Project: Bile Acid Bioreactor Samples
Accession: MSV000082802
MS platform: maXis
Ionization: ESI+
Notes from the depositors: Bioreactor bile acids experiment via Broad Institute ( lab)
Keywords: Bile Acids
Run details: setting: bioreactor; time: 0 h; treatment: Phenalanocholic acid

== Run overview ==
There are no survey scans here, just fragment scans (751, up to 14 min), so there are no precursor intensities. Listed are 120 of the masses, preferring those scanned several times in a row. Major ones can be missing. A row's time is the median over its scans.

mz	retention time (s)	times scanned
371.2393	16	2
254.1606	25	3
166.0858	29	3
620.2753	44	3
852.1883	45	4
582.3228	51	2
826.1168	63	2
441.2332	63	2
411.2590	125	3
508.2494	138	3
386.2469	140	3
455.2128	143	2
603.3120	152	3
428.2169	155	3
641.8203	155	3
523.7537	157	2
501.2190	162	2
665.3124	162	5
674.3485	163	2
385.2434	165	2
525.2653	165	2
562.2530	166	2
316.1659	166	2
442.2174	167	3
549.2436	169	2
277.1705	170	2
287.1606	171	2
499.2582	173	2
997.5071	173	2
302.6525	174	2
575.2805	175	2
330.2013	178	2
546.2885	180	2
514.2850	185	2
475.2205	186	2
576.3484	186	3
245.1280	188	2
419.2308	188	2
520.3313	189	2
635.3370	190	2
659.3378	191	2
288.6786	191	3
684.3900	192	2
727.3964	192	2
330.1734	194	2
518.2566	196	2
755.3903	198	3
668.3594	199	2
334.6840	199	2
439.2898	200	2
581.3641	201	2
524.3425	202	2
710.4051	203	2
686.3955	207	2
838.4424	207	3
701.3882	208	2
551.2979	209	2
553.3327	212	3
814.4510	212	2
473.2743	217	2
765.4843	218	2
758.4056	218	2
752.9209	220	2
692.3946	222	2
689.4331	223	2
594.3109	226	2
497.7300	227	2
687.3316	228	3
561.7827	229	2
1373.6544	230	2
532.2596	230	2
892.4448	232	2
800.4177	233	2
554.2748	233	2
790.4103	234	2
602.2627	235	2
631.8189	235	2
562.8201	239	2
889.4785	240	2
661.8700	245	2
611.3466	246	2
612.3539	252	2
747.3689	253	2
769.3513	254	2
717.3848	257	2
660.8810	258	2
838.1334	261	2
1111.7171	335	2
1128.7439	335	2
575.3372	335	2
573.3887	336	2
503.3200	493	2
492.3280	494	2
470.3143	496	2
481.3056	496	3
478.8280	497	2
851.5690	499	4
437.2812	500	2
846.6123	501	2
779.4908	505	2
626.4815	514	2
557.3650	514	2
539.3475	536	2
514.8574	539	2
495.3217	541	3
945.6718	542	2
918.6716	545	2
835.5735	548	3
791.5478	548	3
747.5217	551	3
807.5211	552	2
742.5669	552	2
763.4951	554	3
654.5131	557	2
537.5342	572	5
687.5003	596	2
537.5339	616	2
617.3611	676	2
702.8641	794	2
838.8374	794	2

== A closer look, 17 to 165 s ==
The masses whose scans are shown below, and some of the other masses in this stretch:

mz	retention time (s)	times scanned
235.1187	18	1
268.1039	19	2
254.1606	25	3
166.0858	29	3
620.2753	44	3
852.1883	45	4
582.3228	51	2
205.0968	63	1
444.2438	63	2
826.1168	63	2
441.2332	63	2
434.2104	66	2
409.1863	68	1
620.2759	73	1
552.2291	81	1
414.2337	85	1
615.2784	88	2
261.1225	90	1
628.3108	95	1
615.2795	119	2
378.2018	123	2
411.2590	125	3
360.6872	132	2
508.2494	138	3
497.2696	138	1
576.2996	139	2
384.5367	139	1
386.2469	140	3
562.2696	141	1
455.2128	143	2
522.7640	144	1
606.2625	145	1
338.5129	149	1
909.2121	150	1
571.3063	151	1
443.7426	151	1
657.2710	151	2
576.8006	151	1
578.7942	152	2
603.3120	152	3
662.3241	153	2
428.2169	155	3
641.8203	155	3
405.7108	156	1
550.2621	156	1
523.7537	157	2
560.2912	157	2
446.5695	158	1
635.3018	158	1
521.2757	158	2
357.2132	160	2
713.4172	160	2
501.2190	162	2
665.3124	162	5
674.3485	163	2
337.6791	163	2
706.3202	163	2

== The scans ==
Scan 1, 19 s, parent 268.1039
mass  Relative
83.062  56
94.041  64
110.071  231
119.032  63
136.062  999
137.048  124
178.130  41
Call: Likely Adenosine, Nc1ncnc2c1ncn2C1OC(CO)C(O)C1O (C10H13N5O4, [M+H]+). (p = 0.89). Class: Purine nucleosides.
Structure candidates for C10H13N5O4 [M+H]+, most likely first:
  0.89 Adenosine, Nc1ncnc2c1ncn2C1OC(CO)C(O)C1O
  0.11 something else
Fragment ions:
  83.062: C4H7N2+ (loss of C6H7N3O4)
  110.071: C5H8N3+ (loss of C5H6N2O4)
  119.032: C4H7O4+ (loss of C6H7N5)
  136.062: C5H6N5+ protonated adenine

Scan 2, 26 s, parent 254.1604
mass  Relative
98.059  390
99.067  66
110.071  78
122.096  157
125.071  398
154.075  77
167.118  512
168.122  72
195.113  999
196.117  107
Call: Tentatively Verpacamide A, NC(N)=NCCCC1NC(=O)C2CCCN2C1=O or a related isomer (C11H19N5O2, [M+H]+). (p = 0.67). Class: Carboxylic acids and derivatives.
Fragment ions:
  98.059: C5H8NO+ (loss of C6H12N4O)
  110.071: C5H8N3+ (loss of C6H12N2O2)
  122.096: C8H12N+ (loss of C3H8N4O2)
  125.071: C6H9N2O+ (loss of C5H11N3O)
  167.118: C9H15N2O+ (loss of C2H5N3O)
  195.113: C10H15N2O2+ (loss of CH5N3)

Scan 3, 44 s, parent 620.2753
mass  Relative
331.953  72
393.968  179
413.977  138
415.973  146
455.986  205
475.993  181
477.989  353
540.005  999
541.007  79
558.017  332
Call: Ion formula probably C25H42N5O13+. This scan alone may not settle the call. Much of the strong signal is not assigned to this ion.

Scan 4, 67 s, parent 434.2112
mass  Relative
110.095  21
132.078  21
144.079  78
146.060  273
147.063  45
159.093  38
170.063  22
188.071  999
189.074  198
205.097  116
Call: Likely formula C22H31N3O4S ([M+H]+, ion C22H32N3O4S+). (p = 0.79).
Fragment ions:
  144.079: C10H10N+
  146.060: C9H8NO+
  188.071: C11H10NO2+
  205.097: C11H13N2O2+

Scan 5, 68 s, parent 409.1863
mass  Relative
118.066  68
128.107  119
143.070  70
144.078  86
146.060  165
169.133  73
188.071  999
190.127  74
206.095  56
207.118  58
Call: Likely formula C22H24N4O4 ([M+H]+, ion C22H25N4O4+). (p = 0.74).
Fragment ions:
  118.066: C8H8N+
  128.107: C7H14NO+
  143.070: C7H11O3+
  146.060: C9H8NO+
  169.133: C9H17N2O+
  188.071: C11H10NO2+
  206.095: C15H12N+
  207.118: C16H15+

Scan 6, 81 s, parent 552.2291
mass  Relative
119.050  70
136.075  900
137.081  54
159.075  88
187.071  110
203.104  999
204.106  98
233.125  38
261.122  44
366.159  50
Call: Likely formula C24H33N5O10 ([M+H]+, ion C24H34N5O10+). (p = 0.92). Class: Polypeptides. This scan alone may not settle the call.
Structure candidates for C24H33N5O10 [M+H]+, most likely first:
  0.49 CC(NC(=O)C(N)CC(=O)O)C(=O)NC(Cc1ccc(O)cc1)C(=O)N1CCCC1C(=O)NC(CO)C(=O)O
  0.51 something else
Fragment ions:
  119.050: C8H7O+
  136.075: C8H10NO+
  159.075: C6H11N2O3+
  187.071: C7H11N2O4+
  203.104: C8H15N2O4+
  366.159: C12H24N5O8+ (loss of C12H10O2)

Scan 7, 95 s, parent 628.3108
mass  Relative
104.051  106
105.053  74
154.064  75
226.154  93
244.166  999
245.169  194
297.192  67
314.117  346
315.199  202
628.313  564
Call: Likely formula C27H45N7O8S ([M+H]+, ion C27H46N7O8S+). This scan alone may not settle the call. (p = 0.72).
Structure candidates for C27H45N7O8S [M+H]+, most likely first:
  0.13 CSCCC(NC(=O)C(C)NC(=O)C1CCC(=O)N1)C(=O)NC(C)C(=O)N1CCCC1C(=O)NC(CCCCN)C(=O)O (in silico)
  0.87 something else
Fragment ions:
  226.154: C11H20N3O2+
  628.313: C27H46N7O8S+ (precursor)

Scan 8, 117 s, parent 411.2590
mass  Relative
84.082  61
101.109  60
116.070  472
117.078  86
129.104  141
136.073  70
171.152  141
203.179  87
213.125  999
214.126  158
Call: Likely CC(C)C(N)C(=O)NC(C(=O)N1CCCC1C(=O)N1CCCC1C(=O)O)C(C)C or a close isomer (C20H34N4O5, [M+H]+). (p = 0.73). Class: Polypeptides.
Fragment ions:
  84.082: C5H10N+
  101.109: C5H13N2+
  116.070: C5H10NO2+
  203.179: C15H23+

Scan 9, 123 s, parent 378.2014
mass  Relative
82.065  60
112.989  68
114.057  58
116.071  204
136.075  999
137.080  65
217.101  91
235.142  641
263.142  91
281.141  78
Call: Likely Tyr-Val-Pro, CC(C)C(NC(=O)C(N)Cc1ccc(O)cc1)C(=O)N1CCCC1C(=O)O or a close isomer (C19H27N3O5, [M+H]+). (p = 0.75). Class: Carboxylic acids and derivatives.
Fragment ions:
  82.065: C5H8N+
  116.071: C5H10NO2+
  136.075: C8H10NO+
  217.101: C17H13+
  235.142: C13H19N2O2+ (loss of C6H9NO3)

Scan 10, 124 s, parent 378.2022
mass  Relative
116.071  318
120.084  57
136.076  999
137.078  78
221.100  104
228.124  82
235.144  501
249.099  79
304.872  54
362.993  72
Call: Likely Tyr-Val-Pro, CC(C)C(NC(=O)C(N)Cc1ccc(O)cc1)C(=O)N1CCCC1C(=O)O or a close isomer (C19H27N3O5, [M+H]+). (p = 0.75). Class: Carboxylic acids and derivatives.
Fragment ions:
  116.071: C5H10NO2+
  136.076: C8H10NO+
  228.124: C11H18NO4+ (loss of C8H10N2O)
  235.144: C13H19N2O2+ (loss of C6H9NO3)

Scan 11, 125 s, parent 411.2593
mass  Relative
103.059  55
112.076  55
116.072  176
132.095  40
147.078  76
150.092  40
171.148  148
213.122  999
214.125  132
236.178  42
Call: Likely CC(C)C(N)C(=O)NC(C(=O)N1CCCC1C(=O)N1CCCC1C(=O)O)C(C)C or a close isomer (C20H34N4O5, [M+H]+). (p = 0.75). Class: Polypeptides.
Fragment ions:
  112.076: C6H10NO+
  116.072: C5H10NO2+
  150.092: C9H12NO+
  171.148: C9H19N2O+
  213.122: C10H17N2O3+ (loss of C10H18N2O2)
  236.178: C13H22N3O+ (loss of C7H13NO4)

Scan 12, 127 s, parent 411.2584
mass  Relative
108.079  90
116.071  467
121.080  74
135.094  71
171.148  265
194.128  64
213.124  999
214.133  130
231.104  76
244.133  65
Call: Likely CC(C)C(N)C(=O)NC(C(=O)N1CCCC1C(=O)N1CCCC1C(=O)O)C(C)C or a close isomer (C20H34N4O5, [M+H]+). (p = 0.72). Class: Polypeptides.
Fragment ions:
  108.079: C7H10N+
  116.071: C5H10NO2+
  171.148: C9H19N2O+
  194.128: C10H16N3O+
  213.124: C10H17N2O3+ (loss of C10H18N2O2)
  214.133: C13H16N3+

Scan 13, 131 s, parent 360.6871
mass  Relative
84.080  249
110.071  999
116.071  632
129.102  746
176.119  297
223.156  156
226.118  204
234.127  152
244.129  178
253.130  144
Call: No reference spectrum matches. Formula: undetermined. Small ions: 116.071 C5H10NO2+, 84.080 C5H10N+.

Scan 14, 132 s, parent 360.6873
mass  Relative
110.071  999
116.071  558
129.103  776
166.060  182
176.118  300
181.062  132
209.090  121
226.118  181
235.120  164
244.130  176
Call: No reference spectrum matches. Formula: undetermined. Small ions: 116.071 C5H10NO2+.

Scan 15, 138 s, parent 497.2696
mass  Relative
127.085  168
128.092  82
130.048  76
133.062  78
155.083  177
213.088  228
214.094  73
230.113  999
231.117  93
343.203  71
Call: Tentatively CCC(C)C(NC(=O)C1CCCN1C(=O)CN)C(=O)N1CCCC1C(=O)NC(CC(N)=O)C(=O)O or a related isomer (C22H36N6O7, [M+H]+). (p = 0.51). Class: Polypeptides. This scan alone may not settle the call.
Structure candidates for C22H36N6O7 [M+H]+, most likely first:
  0.27 CCC(C)C(NC(=O)C1CCCN1C(=O)CN)C(=O)N1CCCC1C(=O)NC(CC(N)=O)C(=O)O
  0.08 CC(C)CC(NC(=O)C1CCCN1C(=O)CN)C(=O)N1CCCC1C(=O)NC(CC(N)=O)C(=O)O (in silico)
  0.65 something else
Fragment ions:
  127.085: C6H11N2O+
  133.062: C4H9N2O3+
  155.083: C12H11+
  230.113: C9H16N3O4+
  343.203: C20H27N2O3+ (loss of C2H10N4O4)

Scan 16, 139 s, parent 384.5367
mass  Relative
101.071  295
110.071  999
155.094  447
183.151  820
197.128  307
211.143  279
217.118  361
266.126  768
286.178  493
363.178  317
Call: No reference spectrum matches. Formula: undetermined. Small ions: 101.071 C4H9N2O+.

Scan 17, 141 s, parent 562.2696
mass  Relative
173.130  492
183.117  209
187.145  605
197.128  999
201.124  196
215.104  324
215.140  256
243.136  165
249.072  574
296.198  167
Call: Likely formula C23H39N5O11 ([M+H]+, ion C23H40N5O11+). This scan alone may not settle the call. (p = 0.92).
Fragment ions:
  173.130: C8H17N2O2+
  183.117: C14H15+
  187.145: C9H19N2O2+
  197.128: C10H17N2O2+
  201.124: C9H17N2O3+
  243.136: C16H19O2+

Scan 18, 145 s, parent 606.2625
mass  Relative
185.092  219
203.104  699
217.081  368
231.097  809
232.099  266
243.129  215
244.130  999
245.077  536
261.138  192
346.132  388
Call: Likely formula C24H39N5O13 ([M+H]+, ion C24H40N5O13+). This scan alone may not settle the call. (p = 0.91).
Fragment ions:
  185.092: C8H13N2O3+
  217.081: C8H13N2O5+
  231.097: C9H15N2O5+
  243.129: C6H19N4O6+
  245.077: C9H13N2O6+
  261.138: C18H17N2+

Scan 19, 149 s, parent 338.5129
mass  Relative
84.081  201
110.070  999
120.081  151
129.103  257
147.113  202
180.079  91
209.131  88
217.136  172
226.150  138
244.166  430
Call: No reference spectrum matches. Formula: undetermined. Small ions: 84.081 C5H10N+.

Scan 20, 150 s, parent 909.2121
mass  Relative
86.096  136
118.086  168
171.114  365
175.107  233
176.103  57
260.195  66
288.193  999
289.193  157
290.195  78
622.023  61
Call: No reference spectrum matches. Formula: undetermined. Small ions: 118.086 C5H12NO2+, 86.096 C5H12N+.

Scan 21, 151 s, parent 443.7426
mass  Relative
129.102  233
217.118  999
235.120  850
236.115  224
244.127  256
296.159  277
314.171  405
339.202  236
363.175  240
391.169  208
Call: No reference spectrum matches. Formula: undetermined.

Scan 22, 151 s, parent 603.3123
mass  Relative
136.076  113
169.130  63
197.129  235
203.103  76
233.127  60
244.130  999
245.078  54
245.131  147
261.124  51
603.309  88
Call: Tentatively CC(C)C(N)C(=O)N1CCCC1C(=O)NC(Cc1ccc(O)cc1)C(=O)N1CCCC1C(=O)NC(CCC(N)=O)C(=O)O or a related isomer (C29H42N6O8, [M+H]+). (p = 0.69). Class: Polypeptides. This scan alone may not settle the call.
Fragment ions:
  136.076: C8H10NO+
  197.129: C10H17N2O2+
  233.127: C13H17N2O2+
  603.309: C29H43N6O8+ (precursor)

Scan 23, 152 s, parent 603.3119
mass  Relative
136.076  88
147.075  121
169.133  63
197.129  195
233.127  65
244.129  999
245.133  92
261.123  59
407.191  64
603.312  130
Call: Likely CC(C)C(N)C(=O)N1CCCC1C(=O)NC(Cc1ccc(O)cc1)C(=O)N1CCCC1C(=O)NC(CCC(N)=O)C(=O)O or a close isomer (C29H42N6O8, [M+H]+). (p = 0.78). Class: Polypeptides.
Fragment ions:
  136.076: C8H10NO+
  169.133: C9H17N2O+
  197.129: C10H17N2O2+
  233.127: C13H17N2O2+
  244.129: C10H18N3O4+
  261.123: C14H17N2O3+
  603.312: C29H43N6O8+ (precursor)

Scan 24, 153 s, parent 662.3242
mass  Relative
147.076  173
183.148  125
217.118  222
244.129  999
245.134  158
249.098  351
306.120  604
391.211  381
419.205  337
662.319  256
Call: Likely formula C29H43N9O9 ([M+H]+, ion C29H44N9O9+). (p = 0.92). Class: Polypeptides. This scan alone may not settle the call.
Structure candidates for C29H43N9O9 [M+H]+, most likely first:
  0.11 CC(C)CC(NC(=O)CNC(=O)C(Cc1cnc[nH]1)NC(=O)C1CCC(=O)N1)C(=O)N1CCCC1C(=O)NC(CCC(N)=O)C(=O)O (in silico)
  0.08 CCC(C)C(NC(=O)CNC(=O)C(Cc1cnc[nH]1)NC(=O)C1CCC(=O)N1)C(=O)N1CCCC1C(=O)NC(CCC(N)=O)C(=O)O (in silico)
  0.81 something else
Fragment ions:
  147.076: C5H11N2O3+
  183.148: C10H19N2O+

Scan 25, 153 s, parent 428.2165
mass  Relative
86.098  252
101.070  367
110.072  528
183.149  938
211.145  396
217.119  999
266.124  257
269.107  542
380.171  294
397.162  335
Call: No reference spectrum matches. Formula: undetermined. Small ions: 101.070 C4H9N2O+, 86.098 C5H12N+.

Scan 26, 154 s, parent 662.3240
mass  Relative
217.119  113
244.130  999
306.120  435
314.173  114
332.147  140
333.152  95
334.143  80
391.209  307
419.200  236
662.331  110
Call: Likely formula C29H43N9O9 ([M+H]+, ion C29H44N9O9+). (p = 0.91). Class: Polypeptides. This scan alone may not settle the call.
Structure candidates for C29H43N9O9 [M+H]+, most likely first:
  0.11 CC(C)CC(NC(=O)CNC(=O)C(Cc1cnc[nH]1)NC(=O)C1CCC(=O)N1)C(=O)N1CCCC1C(=O)NC(CCC(N)=O)C(=O)O (in silico)
  0.08 CCC(C)C(NC(=O)CNC(=O)C(Cc1cnc[nH]1)NC(=O)C1CCC(=O)N1)C(=O)N1CCCC1C(=O)NC(CCC(N)=O)C(=O)O (in silico)
  0.81 something else

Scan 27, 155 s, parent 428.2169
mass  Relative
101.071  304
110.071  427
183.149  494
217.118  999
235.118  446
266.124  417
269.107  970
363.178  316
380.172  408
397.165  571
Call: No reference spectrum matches. Tentative formulas, best first: C23H30N3O5+, score 0.15. Small ions: 101.071 C4H9N2O+.

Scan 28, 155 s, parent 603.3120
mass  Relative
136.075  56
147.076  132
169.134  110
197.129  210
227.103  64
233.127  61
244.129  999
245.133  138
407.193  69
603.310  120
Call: Likely CC(C)C(N)C(=O)N1CCCC1C(=O)NC(Cc1ccc(O)cc1)C(=O)N1CCCC1C(=O)NC(CCC(N)=O)C(=O)O or a close isomer (C29H42N6O8, [M+H]+). (p = 0.78). Class: Polypeptides.
Fragment ions:
  136.075: C8H10NO+
  147.076: C5H11N2O3+
  169.134: C9H17N2O+
  197.129: C10H17N2O2+
  244.129: C10H18N3O4+
  603.310: C29H43N6O8+ (precursor)

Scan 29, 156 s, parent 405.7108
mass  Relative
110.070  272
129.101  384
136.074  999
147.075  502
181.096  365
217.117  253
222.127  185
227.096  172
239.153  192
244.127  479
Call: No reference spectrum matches. Formula: undetermined.

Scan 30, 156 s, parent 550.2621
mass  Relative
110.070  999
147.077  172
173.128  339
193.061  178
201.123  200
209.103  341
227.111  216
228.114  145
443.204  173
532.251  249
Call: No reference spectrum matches. Tentative formulas, best first: C26H41NNaO10+, score 0.37. Precursor loses H2O to 532.251.

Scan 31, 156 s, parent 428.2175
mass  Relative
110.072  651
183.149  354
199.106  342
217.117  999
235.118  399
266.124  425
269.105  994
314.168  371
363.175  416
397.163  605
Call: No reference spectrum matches. Tentative formulas, best first: C23H30N3O5+, score 0.22.

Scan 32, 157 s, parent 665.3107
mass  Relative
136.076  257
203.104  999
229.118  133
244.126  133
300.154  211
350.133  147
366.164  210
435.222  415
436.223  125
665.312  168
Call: Likely formula C30H44N6O11 ([M+H]+, ion C30H45N6O11+). (p = 0.89). Class: Polypeptides. This scan alone may not settle the call.
Fragment ions:
  136.076: C8H10NO+

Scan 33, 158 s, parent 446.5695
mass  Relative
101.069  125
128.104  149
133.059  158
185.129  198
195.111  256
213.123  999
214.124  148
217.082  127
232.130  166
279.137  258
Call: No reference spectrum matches. Formula: undetermined. Small ions: 101.069 C4H9N2O+.

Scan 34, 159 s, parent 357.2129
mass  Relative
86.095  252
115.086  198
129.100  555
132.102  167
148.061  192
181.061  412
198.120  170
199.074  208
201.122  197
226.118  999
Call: Ion formula probably C16H29N4O5+. (p = 0.81).
Fragment ions:
  86.095: C5H12N+
  115.086: C5H11N2O+
  129.100: C6H13N2O+
  132.102: C6H14NO2+
  148.061: C5H10NO4+
  181.061: C8H9N2O3+ (loss of C8H20N2O2)
  199.074: C13H11O2+
  201.122: C9H17N2O3+ (loss of C7H12N2O2)
  226.118: C10H16N3O3+ (loss of C6H13NO2)

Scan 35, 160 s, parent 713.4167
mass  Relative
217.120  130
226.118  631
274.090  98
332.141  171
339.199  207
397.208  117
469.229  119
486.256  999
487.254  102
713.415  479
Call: Ion formula probably C32H57N8O10+. This scan alone may not settle the call. (p = 0.73).
Fragment ions:
  226.118: C10H16N3O3+
  713.415: C32H57N8O10+ (precursor)

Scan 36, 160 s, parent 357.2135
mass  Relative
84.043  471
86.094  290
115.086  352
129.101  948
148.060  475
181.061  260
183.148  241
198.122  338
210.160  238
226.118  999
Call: Ion formula probably C16H29N4O5+. (p = 0.81).
Fragment ions:
  84.043: C4H6NO+
  115.086: C5H11N2O+
  129.101: C6H13N2O+
  148.060: C5H10NO4+
  181.061: C8H9N2O3+ (loss of C8H20N2O2)
  183.148: C10H19N2O+ (loss of C6H10N2O4)
  198.122: C9H16N3O2+ (loss of C7H13NO3)
  210.160: C11H20N3O+ (loss of C5H9NO4)
  226.118: C10H16N3O3+ (loss of C6H13NO2)

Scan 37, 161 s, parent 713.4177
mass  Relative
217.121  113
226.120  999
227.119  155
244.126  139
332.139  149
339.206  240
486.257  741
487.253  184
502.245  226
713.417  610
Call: Likely formula C32H56N8O10 ([M+H]+, ion C32H57N8O10+). (p = 0.90). Class: Carboxylic acids and derivatives. This scan alone may not settle the call.
Fragment ions:
  486.257: C21H36N5O8+
  502.245: C21H36N5O9+
  713.417: C32H57N8O10+ (precursor)

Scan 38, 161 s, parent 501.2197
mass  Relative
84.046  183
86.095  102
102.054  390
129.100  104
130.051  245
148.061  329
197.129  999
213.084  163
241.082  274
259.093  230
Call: Likely formula C21H32N4O10 ([M+H]+, ion C21H33N4O10+). (p = 0.85). Class: Polypeptides.
Structure candidates for C21H32N4O10 [M+H]+, most likely first:
  0.08 CC(C)CC(NC(=O)C1CCC(=O)N1)C(=O)NC(CCC(=O)O)C(=O)NC(CCC(=O)O)C(=O)O (in silico)
  0.07 CCC(C)C(NC(=O)C1CCC(=O)N1)C(=O)NC(CCC(=O)O)C(=O)NC(CCC(=O)O)C(=O)O (in silico)
  0.85 something else
Fragment ions:
  84.046: C4H6NO+
  86.095: C5H12N+
  102.054: C4H8NO2+
  129.100: C6H13N2O+
  130.051: C5H8NO3+
  148.061: C5H10NO4+
  197.129: C10H17N2O2+
  241.082: C10H13N2O5+

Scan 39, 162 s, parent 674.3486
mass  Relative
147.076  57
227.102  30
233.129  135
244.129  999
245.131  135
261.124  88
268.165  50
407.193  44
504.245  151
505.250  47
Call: Tentatively CC(N)C(=O)NC(C(=O)N1CCCC1C(=O)NC(Cc1ccc(O)cc1)C(=O)N1CCCC1C(=O)NC(CCC(N)=O)C(=O)O)C(C)C or a related isomer (C32H47N7O9, [M+H]+). (p = 0.51).
Fragment ions:
  147.076: C5H11N2O3+
  233.129: C13H17N2O2+
  261.124: C14H17N2O3+
  268.165: C13H22N3O3+

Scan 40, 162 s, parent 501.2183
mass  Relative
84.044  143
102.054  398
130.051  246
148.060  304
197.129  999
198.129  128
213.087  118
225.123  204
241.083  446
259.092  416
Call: Ion formula probably C21H33N4O10+. (p = 0.89). Class: Polypeptides.
Fragment ions:
  84.044: C4H6NO+
  102.054: C4H8NO2+
  130.051: C5H8NO3+
  148.060: C5H10NO4+
  197.129: C10H17N2O2+
  213.087: C9H13N2O4+
  225.123: C11H17N2O3+
  259.092: C10H15N2O6+

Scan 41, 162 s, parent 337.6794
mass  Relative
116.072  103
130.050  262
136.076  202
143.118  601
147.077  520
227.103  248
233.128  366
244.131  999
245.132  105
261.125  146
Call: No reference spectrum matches. Formula: undetermined. Small ions: 116.072 C5H10NO2+.

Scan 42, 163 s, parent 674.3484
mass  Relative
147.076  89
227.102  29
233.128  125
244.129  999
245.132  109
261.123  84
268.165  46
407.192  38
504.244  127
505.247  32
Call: Tentatively CC(N)C(=O)NC(C(=O)N1CCCC1C(=O)NC(Cc1ccc(O)cc1)C(=O)N1CCCC1C(=O)NC(CCC(N)=O)C(=O)O)C(C)C or a related isomer (C32H47N7O9, [M+H]+). (p = 0.51).
Fragment ions:
  147.076: C5H11N2O3+
  233.128: C13H17N2O2+
  261.123: C14H17N2O3+
  268.165: C13H22N3O3+

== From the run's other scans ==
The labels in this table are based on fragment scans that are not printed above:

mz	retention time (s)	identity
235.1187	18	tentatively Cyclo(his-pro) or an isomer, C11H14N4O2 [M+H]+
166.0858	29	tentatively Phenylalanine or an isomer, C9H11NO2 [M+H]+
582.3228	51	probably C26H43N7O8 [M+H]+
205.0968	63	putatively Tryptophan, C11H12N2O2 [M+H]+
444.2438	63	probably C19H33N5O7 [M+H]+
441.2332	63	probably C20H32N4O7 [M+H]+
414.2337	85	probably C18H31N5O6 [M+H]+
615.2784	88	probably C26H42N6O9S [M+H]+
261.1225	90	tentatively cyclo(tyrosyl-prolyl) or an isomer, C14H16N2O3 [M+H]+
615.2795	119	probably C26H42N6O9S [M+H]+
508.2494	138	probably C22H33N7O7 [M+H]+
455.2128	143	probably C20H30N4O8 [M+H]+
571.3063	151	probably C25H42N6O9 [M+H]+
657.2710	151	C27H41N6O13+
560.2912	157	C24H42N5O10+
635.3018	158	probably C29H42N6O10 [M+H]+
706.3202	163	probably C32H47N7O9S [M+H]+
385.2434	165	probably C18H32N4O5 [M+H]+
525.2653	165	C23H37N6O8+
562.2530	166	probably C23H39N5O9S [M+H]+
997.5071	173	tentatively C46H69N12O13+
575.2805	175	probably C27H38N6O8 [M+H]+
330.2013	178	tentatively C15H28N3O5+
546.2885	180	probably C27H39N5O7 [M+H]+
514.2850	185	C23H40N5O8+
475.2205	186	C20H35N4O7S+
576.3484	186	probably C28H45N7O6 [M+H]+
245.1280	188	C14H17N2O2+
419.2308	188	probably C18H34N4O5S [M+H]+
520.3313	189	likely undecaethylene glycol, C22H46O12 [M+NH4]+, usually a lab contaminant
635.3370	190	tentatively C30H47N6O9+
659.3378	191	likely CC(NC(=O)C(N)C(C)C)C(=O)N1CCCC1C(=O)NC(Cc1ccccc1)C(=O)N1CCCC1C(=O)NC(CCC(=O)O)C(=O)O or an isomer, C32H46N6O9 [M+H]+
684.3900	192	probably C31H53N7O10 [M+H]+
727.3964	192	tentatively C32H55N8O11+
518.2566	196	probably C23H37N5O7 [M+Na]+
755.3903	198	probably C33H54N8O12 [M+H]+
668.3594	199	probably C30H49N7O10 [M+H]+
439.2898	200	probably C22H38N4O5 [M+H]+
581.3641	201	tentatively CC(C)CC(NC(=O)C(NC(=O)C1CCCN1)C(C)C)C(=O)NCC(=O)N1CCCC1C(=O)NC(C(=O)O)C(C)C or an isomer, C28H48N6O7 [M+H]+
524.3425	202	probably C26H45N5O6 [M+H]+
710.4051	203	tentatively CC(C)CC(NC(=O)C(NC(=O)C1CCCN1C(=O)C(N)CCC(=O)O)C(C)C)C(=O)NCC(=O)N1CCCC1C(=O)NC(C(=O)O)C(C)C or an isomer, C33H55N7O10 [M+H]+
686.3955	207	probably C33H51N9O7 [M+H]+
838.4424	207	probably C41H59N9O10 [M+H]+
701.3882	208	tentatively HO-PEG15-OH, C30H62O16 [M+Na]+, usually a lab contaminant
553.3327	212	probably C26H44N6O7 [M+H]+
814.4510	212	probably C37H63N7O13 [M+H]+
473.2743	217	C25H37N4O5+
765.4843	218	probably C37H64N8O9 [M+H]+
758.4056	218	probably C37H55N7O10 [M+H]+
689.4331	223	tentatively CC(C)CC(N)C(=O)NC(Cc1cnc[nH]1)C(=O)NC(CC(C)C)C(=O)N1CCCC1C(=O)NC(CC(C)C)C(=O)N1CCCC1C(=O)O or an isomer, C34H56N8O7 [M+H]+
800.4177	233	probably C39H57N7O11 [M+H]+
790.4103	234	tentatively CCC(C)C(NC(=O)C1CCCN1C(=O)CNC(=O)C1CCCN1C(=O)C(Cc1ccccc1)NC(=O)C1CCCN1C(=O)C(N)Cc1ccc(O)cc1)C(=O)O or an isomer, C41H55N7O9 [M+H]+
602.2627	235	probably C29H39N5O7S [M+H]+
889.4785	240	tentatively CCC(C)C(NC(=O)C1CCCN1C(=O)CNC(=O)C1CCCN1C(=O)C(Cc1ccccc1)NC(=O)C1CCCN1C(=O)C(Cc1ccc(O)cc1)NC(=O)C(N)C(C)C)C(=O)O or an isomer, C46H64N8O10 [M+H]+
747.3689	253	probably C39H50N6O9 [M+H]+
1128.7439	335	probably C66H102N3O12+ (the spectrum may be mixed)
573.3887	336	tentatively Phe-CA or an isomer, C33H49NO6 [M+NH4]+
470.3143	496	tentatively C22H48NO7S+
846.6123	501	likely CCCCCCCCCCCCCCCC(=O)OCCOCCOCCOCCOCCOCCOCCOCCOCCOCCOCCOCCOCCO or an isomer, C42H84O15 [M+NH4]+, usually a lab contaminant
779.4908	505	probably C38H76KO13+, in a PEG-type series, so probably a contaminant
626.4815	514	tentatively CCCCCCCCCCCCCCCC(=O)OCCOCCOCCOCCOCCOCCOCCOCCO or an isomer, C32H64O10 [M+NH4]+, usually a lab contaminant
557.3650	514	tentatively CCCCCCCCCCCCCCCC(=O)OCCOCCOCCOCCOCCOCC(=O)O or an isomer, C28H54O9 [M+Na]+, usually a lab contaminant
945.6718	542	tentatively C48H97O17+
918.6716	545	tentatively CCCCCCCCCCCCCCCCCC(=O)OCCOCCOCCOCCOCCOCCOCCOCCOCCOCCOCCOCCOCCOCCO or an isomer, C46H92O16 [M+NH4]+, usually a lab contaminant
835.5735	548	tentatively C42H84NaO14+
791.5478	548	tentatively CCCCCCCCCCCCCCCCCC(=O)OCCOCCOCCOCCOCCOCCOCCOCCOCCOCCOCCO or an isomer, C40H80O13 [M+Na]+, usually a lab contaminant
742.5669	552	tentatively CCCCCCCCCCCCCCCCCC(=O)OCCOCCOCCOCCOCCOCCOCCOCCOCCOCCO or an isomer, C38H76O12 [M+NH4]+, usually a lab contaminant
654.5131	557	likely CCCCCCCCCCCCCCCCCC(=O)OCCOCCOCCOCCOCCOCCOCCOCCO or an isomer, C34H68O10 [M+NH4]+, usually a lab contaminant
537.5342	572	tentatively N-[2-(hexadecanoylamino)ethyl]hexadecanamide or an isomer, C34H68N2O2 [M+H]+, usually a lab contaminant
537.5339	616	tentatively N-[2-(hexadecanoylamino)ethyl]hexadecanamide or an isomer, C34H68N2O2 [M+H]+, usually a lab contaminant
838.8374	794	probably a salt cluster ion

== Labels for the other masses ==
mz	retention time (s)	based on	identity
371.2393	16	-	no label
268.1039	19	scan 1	likely Adenosine, C10H13N5O4 [M+H]+
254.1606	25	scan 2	tentatively Verpacamide A or an isomer, C11H19N5O2 [M+H]+
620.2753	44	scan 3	tentatively C25H42N5O13+ (the spectrum may be mixed)
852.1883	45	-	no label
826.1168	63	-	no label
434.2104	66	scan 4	probably C22H31N3O4S [M+H]+
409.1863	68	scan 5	probably C22H24N4O4 [M+H]+
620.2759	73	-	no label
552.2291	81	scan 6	probably C24H33N5O10 [M+H]+
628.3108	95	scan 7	probably C27H45N7O8S [M+H]+
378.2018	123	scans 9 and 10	likely Tyr-Val-Pro or an isomer, C19H27N3O5 [M+H]+
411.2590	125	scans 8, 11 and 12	likely CC(C)C(N)C(=O)NC(C(=O)N1CCCC1C(=O)N1CCCC1C(=O)O)C(C)C or an isomer, C20H34N4O5 [M+H]+
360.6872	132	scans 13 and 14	no label
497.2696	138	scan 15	tentatively CCC(C)C(NC(=O)C1CCCN1C(=O)CN)C(=O)N1CCCC1C(=O)NC(CC(N)=O)C(=O)O or an isomer, C22H36N6O7 [M+H]+
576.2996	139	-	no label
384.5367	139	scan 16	no label
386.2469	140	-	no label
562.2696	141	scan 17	probably C23H39N5O11 [M+H]+
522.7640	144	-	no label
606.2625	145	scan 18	probably C24H39N5O13 [M+H]+
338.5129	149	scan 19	no label
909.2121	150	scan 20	no label
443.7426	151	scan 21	no label
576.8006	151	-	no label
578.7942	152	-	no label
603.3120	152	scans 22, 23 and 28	likely CC(C)C(N)C(=O)N1CCCC1C(=O)NC(Cc1ccc(O)cc1)C(=O)N1CCCC1C(=O)NC(CCC(N)=O)C(=O)O or an isomer, C29H42N6O8 [M+H]+
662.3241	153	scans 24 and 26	probably C29H43N9O9 [M+H]+
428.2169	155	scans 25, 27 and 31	no label
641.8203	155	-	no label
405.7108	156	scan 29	no label
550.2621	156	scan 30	no label
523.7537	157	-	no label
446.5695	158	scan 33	no label
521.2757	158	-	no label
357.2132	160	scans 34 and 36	tentatively C16H29N4O5+
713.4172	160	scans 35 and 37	probably C32H56N8O10 [M+H]+
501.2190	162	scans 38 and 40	probably C21H32N4O10 [M+H]+
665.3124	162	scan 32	probably C30H44N6O11 [M+H]+
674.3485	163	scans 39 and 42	tentatively CC(N)C(=O)NC(C(=O)N1CCCC1C(=O)NC(Cc1ccc(O)cc1)C(=O)N1CCCC1C(=O)NC(CCC(N)=O)C(=O)O)C(C)C or an isomer, C32H47N7O9 [M+H]+
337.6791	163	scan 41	no label
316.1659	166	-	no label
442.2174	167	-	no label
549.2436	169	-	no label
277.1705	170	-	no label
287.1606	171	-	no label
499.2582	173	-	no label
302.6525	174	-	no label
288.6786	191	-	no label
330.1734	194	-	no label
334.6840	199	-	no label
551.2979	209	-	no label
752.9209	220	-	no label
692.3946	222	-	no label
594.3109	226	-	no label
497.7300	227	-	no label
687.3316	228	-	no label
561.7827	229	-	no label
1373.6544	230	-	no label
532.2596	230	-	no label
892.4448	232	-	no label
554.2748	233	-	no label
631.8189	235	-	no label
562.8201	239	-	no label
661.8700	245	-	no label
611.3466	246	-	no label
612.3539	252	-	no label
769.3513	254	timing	probably [M+Na]+ of the molecule that gives 747.3689 (C39H50N6O9)
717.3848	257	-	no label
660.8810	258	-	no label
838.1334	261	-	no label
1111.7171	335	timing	probably [2M+H]+ of the molecule that gives 573.3887 (tentatively Phe-CA or an isomer)
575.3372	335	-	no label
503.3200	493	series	likely an ethoxylated polymer, one of a series with steps of C2H4O
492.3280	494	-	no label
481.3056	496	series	likely an ethoxylated polymer, one of a series with steps of C2H4O
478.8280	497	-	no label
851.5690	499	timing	probably [M+Na]+ of the molecule that gives 846.6123 (C42H84O15), usually a lab contaminant
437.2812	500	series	likely an ethoxylated polymer, one of a series with steps of C2H4O
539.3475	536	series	likely an ethoxylated polymer, one of a series with steps of C2H4O
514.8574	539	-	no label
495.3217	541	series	likely an ethoxylated polymer, one of a series with steps of C2H4O
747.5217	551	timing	probably [M+Na]+ of the molecule that gives 742.5669 (C38H76O12), usually a lab contaminant
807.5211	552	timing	probably [M+K]+ of the molecule that gives 791.5478 (C40H80O13), usually a lab contaminant
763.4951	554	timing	probably [M+K]+ of the molecule that gives 742.5669 (C38H76O12), usually a lab contaminant
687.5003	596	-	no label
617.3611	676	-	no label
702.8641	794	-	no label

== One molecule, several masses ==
- At 253 s, 2 masses probably come from one molecule, C39H50N6O9: 747.3689 [M+H]+ and 769.3513 [M+Na]+.
- At 336 s, 2 masses probably come from one molecule, tentatively Phe-CA or an isomer (C33H49NO6): 573.3887 [M+NH4]+ and 1111.7171 [2M+H]+.
- At 501 s, 2 masses probably come from one molecule, likely CCCCCCCCCCCCCCCC(=O)OCCOCCOCCOCCOCCOCCOCCOCCOCCOCCOCCOCCOCCO or an isomer (C42H84O15), usually a lab contaminant: 846.6123 [M+NH4]+ and 851.5690 [M+Na]+.
- At 548 s, 2 masses probably come from one molecule, tentatively CCCCCCCCCCCCCCCCCC(=O)OCCOCCOCCOCCOCCOCCOCCOCCOCCOCCOCCO or an isomer (C40H80O13), usually a lab contaminant: 791.5478 [M+Na]+ and 807.5211 [M+K]+.
- At 552 s, 3 masses probably come from one molecule, tentatively CCCCCCCCCCCCCCCCCC(=O)OCCOCCOCCOCCOCCOCCOCCOCCOCCOCCO or an isomer (C38H76O12), usually a lab contaminant: 742.5669 [M+NH4]+, 747.5217 [M+Na]+ and 763.4951 [M+K]+.